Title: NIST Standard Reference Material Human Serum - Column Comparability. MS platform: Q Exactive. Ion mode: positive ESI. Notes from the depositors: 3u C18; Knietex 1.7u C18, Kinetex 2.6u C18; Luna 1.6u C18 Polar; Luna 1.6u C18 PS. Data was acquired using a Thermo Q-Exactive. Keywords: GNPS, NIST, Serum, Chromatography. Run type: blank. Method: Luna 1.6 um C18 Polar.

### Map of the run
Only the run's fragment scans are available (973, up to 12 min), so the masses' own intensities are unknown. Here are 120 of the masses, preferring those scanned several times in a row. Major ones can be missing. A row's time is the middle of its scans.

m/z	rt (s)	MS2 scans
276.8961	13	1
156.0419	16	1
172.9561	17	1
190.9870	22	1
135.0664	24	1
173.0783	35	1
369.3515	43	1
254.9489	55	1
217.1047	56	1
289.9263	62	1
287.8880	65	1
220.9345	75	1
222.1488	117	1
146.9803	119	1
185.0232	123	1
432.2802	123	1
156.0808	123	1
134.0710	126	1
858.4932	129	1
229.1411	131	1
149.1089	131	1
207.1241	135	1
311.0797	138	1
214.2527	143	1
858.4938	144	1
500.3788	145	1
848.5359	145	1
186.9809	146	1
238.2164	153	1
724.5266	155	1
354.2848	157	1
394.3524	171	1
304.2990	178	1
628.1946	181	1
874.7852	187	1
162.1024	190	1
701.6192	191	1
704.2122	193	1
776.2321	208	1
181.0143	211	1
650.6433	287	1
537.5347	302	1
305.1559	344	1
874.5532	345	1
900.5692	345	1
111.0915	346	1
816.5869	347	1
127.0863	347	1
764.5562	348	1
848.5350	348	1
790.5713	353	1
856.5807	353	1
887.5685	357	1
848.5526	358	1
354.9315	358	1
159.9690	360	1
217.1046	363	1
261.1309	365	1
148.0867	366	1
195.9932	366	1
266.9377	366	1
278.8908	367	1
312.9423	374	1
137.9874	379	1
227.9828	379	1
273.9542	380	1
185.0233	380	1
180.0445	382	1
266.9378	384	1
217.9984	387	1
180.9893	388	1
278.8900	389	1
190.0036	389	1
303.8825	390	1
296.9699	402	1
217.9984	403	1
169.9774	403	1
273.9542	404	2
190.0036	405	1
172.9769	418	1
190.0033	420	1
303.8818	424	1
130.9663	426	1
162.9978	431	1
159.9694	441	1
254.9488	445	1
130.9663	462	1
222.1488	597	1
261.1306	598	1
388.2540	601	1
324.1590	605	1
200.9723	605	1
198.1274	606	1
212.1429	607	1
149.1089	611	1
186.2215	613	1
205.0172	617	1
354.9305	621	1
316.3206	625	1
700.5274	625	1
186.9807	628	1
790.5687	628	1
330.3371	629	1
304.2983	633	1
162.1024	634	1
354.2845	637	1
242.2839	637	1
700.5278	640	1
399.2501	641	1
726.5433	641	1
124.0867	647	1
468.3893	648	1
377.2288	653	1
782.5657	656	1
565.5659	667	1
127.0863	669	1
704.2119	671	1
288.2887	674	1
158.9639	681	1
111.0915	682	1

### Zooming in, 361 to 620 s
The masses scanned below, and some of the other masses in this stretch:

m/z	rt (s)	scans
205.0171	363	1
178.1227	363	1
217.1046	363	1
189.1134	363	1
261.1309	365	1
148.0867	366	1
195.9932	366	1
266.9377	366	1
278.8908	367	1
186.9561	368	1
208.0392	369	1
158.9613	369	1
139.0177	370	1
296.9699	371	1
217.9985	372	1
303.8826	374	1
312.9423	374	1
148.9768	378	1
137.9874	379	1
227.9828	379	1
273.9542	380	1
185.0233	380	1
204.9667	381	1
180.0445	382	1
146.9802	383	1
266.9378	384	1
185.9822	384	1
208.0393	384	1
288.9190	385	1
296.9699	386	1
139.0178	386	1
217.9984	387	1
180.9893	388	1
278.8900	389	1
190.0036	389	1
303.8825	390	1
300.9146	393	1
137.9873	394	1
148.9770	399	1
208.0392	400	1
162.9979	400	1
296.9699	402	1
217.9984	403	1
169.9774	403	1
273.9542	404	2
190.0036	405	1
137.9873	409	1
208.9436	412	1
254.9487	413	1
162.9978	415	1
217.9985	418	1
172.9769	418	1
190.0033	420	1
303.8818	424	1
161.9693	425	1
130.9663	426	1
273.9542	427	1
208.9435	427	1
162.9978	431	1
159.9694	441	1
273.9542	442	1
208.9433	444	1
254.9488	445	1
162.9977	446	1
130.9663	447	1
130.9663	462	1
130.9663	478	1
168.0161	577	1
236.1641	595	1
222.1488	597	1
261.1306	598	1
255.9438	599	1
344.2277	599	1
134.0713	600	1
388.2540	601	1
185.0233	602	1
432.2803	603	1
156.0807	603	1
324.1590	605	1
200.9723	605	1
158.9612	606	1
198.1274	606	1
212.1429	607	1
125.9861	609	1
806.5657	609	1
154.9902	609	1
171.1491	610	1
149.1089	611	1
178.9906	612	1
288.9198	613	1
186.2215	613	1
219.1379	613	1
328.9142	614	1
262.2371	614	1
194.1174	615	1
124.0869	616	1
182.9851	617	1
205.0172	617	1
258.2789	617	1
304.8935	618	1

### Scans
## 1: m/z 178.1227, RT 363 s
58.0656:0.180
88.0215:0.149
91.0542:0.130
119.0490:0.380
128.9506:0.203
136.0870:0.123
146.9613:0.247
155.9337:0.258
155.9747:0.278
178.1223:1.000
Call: Ion formula C11H16NO+; adduct and structure open.

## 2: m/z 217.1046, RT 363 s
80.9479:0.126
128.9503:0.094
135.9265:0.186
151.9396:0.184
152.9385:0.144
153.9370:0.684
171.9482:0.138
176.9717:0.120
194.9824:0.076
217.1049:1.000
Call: Reads as inorganic or metal-containing ion.

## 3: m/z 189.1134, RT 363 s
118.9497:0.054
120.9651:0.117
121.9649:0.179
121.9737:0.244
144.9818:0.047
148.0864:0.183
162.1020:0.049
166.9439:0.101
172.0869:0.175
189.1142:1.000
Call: Reads as inorganic or metal-containing ion.

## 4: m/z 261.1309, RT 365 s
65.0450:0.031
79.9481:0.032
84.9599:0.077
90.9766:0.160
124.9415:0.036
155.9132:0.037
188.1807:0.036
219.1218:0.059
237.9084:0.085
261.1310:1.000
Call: Best ion formula, uncertain: C10H22NaO6+. Another ion of the same compound would help confirm this.

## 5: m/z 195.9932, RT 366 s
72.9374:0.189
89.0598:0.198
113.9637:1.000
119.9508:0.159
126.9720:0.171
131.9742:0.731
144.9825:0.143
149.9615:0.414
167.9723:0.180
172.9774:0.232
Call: Reads as inorganic or metal-containing ion.

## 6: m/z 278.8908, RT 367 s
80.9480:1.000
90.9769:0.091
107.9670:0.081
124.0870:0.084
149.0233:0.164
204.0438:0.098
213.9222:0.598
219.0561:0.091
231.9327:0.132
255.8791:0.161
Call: Reads as inorganic or metal-containing ion.

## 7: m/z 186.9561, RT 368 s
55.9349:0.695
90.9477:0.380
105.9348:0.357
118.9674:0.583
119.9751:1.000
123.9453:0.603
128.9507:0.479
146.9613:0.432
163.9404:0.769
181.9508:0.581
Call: Reads as inorganic or metal-containing ion.

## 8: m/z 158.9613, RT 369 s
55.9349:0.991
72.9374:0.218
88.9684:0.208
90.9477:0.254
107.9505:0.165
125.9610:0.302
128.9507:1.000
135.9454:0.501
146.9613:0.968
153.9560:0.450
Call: Reads as salt cluster ion.

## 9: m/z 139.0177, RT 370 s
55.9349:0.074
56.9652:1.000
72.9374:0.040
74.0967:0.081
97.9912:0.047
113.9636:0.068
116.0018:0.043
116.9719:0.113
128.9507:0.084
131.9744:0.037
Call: Reads as inorganic or metal-containing ion.

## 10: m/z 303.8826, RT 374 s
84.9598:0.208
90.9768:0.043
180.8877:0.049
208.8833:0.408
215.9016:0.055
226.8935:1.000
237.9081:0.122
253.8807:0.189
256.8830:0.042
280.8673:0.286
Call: Reads as inorganic or metal-containing ion.

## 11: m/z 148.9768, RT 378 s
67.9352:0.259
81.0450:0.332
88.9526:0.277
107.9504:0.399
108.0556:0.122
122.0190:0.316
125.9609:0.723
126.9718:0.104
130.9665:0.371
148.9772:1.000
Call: Reads as iron adduct ion (FeC3H6N2Na+).

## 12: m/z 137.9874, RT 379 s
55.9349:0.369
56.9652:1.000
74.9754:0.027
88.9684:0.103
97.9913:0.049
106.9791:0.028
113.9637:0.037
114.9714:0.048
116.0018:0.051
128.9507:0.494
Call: Reads as inorganic or metal-containing ion.

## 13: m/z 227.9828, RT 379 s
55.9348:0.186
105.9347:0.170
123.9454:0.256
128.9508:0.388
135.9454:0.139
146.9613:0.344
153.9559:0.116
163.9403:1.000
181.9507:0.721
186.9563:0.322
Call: Reads as inorganic or metal-containing ion.

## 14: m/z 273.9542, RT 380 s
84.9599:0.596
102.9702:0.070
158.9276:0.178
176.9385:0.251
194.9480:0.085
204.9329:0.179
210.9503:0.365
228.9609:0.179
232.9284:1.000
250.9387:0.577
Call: Reads as inorganic or metal-containing ion.

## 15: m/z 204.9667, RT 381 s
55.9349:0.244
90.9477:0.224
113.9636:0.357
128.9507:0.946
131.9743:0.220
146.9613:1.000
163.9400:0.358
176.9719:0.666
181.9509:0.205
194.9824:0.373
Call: Reads as inorganic or metal-containing ion.

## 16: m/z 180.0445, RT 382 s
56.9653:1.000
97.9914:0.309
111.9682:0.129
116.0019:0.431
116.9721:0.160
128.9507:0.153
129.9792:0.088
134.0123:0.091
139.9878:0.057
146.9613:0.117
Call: Reads as calcium adduct ion (CaC6H10N3O+).

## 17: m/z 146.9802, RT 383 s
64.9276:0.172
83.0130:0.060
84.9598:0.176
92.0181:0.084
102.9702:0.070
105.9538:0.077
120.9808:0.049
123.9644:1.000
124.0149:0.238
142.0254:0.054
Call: Reads as inorganic or metal-containing ion.

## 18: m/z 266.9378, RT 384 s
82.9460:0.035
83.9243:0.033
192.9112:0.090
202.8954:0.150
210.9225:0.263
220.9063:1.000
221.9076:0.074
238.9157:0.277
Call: Reads as inorganic or metal-containing ion.

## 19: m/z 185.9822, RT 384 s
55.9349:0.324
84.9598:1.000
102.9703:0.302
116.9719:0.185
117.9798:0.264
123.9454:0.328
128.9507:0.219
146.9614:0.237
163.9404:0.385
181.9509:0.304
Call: Reads as inorganic or metal-containing ion.

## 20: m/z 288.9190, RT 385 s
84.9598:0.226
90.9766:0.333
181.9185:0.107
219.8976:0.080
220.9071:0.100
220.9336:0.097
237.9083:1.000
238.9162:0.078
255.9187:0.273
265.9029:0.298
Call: Reads as inorganic or metal-containing ion. A better scan would help confirm this.

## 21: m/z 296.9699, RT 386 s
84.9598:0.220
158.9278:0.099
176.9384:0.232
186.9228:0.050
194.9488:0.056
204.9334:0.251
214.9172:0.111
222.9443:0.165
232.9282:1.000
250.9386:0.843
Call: Reads as inorganic or metal-containing ion.

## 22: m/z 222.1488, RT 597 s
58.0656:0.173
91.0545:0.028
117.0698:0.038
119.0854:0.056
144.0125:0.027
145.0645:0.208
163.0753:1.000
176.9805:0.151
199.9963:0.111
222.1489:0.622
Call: Best ion formula, uncertain: C13H20NO2+.
Assigned peaks:
  m/z 58.0656 C3H8N+ (C10H12O2 lost)
  m/z 119.0854 C9H11+ (C4H9NO2 lost)
  m/z 145.0645 C10H9O+
  m/z 163.0753 C10H11O2+ (C3H9N lost)
  m/z 222.1489 C13H20NO2+ (precursor)

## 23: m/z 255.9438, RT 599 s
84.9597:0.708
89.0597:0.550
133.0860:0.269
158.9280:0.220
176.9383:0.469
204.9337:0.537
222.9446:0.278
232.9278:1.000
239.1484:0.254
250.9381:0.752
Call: Reads as inorganic or metal-containing ion.

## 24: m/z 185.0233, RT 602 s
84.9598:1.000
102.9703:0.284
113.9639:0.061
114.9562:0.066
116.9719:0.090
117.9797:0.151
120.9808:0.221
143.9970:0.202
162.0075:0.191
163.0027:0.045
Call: Reads as calcium adduct ion (CaC5H9N2O3+).

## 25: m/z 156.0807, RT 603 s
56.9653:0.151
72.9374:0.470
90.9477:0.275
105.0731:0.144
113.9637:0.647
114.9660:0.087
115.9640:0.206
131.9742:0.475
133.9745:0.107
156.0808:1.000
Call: Reads as inorganic or metal-containing ion. A better scan would help confirm this.

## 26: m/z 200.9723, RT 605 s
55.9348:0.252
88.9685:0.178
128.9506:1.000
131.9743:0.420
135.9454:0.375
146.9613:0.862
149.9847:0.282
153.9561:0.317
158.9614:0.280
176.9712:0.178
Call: Reads as iron adduct ion (FeC5H7NO4+).

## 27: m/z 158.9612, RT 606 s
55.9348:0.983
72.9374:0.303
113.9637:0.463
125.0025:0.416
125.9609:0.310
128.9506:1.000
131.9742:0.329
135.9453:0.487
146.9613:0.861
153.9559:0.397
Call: Reads as inorganic or metal-containing ion.

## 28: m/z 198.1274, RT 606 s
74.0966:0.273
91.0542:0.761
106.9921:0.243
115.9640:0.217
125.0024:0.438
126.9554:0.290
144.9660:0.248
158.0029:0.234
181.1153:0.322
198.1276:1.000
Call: Ion formula C14H16N+; adduct and structure open.

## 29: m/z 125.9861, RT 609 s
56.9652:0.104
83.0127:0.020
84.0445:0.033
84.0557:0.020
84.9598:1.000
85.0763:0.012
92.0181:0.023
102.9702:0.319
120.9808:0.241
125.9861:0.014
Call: Reads as calcium adduct ion (CaC3H4NO2+).

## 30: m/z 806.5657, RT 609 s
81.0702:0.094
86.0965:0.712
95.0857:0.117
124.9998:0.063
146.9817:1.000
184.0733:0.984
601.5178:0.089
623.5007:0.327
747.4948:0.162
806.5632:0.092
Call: Best ion formula, uncertain: C44H82NNaO8P+. Likely class: Glycerophospholipids.
Assigned peaks:
  m/z 81.0702 C6H9+
  m/z 86.0965 C5H12N+
  m/z 95.0857 C7H11+
  m/z 146.9817 C2H5NaO4P+
  m/z 747.4948 C41H73NaO8P+ (C3H9N lost)
  m/z 806.5632 C44H82NNaO8P+ (precursor)

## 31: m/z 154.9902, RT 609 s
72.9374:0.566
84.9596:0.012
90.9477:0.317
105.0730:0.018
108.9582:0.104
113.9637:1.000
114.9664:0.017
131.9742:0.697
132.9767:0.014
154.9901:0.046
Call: Reads as inorganic or metal-containing ion.

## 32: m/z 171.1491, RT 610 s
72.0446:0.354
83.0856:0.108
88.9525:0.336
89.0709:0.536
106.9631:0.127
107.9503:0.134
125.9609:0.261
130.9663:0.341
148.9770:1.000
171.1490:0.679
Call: Best ion formula, uncertain: C9H19N2O+. Some main peaks are unassigned, so the spectrum may be mixed.

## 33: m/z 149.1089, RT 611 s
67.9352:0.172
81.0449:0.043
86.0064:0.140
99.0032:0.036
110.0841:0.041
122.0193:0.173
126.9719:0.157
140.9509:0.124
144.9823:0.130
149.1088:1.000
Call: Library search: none. No confident formula.

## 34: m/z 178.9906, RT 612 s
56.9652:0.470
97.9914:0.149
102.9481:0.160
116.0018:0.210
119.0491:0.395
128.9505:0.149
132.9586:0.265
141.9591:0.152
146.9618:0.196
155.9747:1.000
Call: Reads as inorganic or metal-containing ion.

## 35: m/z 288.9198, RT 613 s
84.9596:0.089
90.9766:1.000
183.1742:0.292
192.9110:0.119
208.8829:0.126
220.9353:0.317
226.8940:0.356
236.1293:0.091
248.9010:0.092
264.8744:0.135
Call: Reads as inorganic or metal-containing ion.

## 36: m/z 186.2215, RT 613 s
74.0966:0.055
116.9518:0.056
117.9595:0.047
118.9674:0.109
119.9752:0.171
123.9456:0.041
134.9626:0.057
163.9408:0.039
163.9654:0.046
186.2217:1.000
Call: Best ion formula, uncertain: C12H28N+. This spectrum alone may not be enough to confirm it.

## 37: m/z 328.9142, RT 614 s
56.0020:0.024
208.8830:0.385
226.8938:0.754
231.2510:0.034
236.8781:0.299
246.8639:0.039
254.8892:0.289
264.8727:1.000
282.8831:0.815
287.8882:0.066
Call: Reads as inorganic or metal-containing ion.

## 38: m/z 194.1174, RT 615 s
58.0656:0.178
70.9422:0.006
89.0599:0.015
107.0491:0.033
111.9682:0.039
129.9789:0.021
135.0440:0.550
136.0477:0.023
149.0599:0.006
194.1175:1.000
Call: Tentatively (4-carboxyphenyl)methyl-trimethylazanium, C[N+](C)(C)Cc1ccc(C(=O)O)cc1 or a related isomer (C11H16NO2, [M]+).
Ranked candidates for C11H16NO2 [M]+:
  (4-carboxyphenyl)methyl-trimethylazanium, C[N+](C)(C)Cc1ccc(C(=O)O)cc1, p=44%
  (3-carboxyphenyl)methyl-trimethylazanium, C[N+](C)(C)Cc1cccc(C(=O)O)c1, p=6%
  not listed, p=50%
Assigned peaks:
  m/z 58.0656 C3H8N+ (C8H8O2 lost)
  m/z 107.0491 C7H7O+ (C4H9NO lost)
  m/z 135.0440 C8H7O2+ (C3H9N lost)
  m/z 194.1175 C11H16NO2+ (precursor)

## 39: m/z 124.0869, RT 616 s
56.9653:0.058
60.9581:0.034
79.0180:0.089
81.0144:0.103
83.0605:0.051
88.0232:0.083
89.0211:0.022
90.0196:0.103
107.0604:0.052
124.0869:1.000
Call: Ion formula C6H10N3+; adduct and structure open.

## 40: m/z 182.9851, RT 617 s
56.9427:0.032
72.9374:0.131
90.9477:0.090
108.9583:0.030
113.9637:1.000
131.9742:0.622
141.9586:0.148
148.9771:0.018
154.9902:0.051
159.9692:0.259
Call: Reads as inorganic or metal-containing ion.

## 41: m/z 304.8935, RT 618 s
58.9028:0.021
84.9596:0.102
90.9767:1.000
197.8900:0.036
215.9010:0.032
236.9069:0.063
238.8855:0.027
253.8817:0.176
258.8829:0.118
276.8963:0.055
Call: Reads as inorganic or metal-containing ion.

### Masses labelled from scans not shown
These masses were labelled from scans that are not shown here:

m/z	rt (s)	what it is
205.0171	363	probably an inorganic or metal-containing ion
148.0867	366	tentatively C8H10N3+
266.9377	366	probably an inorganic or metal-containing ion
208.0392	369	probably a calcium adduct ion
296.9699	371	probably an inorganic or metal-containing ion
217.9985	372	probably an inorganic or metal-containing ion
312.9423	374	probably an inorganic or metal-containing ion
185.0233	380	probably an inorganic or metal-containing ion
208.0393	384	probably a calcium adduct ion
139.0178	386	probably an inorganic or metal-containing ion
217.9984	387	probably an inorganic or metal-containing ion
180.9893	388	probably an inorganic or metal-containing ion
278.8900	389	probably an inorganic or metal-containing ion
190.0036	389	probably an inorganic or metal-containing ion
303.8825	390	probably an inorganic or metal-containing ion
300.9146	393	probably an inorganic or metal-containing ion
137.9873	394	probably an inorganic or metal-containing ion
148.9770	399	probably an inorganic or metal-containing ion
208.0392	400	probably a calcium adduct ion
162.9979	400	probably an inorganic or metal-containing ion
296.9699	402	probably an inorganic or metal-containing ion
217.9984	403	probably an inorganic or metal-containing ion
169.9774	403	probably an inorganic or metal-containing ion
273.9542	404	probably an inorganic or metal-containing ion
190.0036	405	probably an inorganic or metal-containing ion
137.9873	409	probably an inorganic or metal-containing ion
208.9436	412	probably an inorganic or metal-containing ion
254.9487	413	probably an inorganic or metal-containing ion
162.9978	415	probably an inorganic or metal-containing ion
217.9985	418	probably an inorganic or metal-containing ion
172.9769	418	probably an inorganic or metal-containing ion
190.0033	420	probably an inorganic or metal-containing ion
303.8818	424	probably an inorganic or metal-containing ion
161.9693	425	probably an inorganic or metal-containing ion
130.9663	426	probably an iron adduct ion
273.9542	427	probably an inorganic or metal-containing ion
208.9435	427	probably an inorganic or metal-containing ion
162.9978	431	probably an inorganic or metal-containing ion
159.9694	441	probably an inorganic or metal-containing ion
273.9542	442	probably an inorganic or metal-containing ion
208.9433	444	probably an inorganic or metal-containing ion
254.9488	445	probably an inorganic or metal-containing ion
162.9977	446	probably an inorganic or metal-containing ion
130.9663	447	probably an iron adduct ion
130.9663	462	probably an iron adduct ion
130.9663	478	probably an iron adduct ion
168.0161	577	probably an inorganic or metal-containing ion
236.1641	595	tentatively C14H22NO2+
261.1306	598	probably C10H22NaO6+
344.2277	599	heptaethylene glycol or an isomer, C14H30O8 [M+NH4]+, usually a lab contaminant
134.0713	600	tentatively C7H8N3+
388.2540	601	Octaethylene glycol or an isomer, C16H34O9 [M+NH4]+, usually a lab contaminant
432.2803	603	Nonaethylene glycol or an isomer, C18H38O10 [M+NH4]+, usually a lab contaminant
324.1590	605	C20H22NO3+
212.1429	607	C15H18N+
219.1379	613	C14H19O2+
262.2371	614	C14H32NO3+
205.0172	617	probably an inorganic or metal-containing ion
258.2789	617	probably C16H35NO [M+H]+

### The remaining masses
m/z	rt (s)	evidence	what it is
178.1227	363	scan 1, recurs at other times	probably C11H16NO+ (perhaps background, or a peak's tail)
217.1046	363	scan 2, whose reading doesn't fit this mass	no label
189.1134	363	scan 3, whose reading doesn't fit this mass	no label
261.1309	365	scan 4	tentatively C10H22NaO6+
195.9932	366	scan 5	probably an inorganic or metal-containing ion
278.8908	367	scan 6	probably an inorganic or metal-containing ion
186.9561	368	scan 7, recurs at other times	probably an inorganic or metal-containing ion (perhaps background, or a peak's tail)
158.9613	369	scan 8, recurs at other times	probably a salt cluster ion (perhaps background, or a peak's tail)
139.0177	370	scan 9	probably an inorganic or metal-containing ion
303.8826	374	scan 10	probably an inorganic or metal-containing ion
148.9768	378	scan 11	probably an iron adduct ion
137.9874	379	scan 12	probably an inorganic or metal-containing ion
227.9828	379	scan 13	probably an inorganic or metal-containing ion
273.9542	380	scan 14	probably an inorganic or metal-containing ion
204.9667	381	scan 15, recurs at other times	probably an inorganic or metal-containing ion (perhaps background, or a peak's tail)
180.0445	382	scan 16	probably a calcium adduct ion
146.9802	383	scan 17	probably an inorganic or metal-containing ion
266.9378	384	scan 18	probably an inorganic or metal-containing ion
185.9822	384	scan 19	probably an inorganic or metal-containing ion
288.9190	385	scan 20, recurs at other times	probably an inorganic or metal-containing ion (perhaps background, or a peak's tail)
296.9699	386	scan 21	probably an inorganic or metal-containing ion
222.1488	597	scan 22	tentatively C13H20NO2+
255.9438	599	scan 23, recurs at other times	probably an inorganic or metal-containing ion (perhaps background, or a peak's tail)
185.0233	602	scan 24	probably a calcium adduct ion
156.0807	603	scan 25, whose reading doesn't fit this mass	no label
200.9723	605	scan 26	probably an iron adduct ion
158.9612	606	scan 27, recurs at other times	probably an inorganic or metal-containing ion (perhaps background, or a peak's tail)
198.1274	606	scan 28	probably C14H16N+
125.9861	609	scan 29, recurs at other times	probably a calcium adduct ion (perhaps background, or a peak's tail)
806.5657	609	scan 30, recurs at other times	tentatively C44H82NNaO8P+ (perhaps background, or a peak's tail)
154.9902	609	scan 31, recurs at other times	probably an inorganic or metal-containing ion (perhaps background, or a peak's tail)
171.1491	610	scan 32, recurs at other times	tentatively C9H19N2O+ (the spectrum may be mixed) (perhaps background, or a peak's tail)
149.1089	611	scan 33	no label
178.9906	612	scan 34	probably an inorganic or metal-containing ion
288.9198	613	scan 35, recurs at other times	probably an inorganic or metal-containing ion (perhaps background, or a peak's tail)
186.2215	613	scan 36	tentatively C12H28N+
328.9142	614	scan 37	probably an inorganic or metal-containing ion
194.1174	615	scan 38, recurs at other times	tentatively (4-carboxyphenyl)methyl-trimethylazanium or an isomer, C11H16NO2 [M]+, usually a lab contaminant (perhaps background, or a peak's tail)
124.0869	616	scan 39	probably C6H10N3+
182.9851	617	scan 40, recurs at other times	probably an inorganic or metal-containing ion (perhaps background, or a peak's tail)
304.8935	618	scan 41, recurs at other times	probably an inorganic or metal-containing ion (perhaps background, or a peak's tail)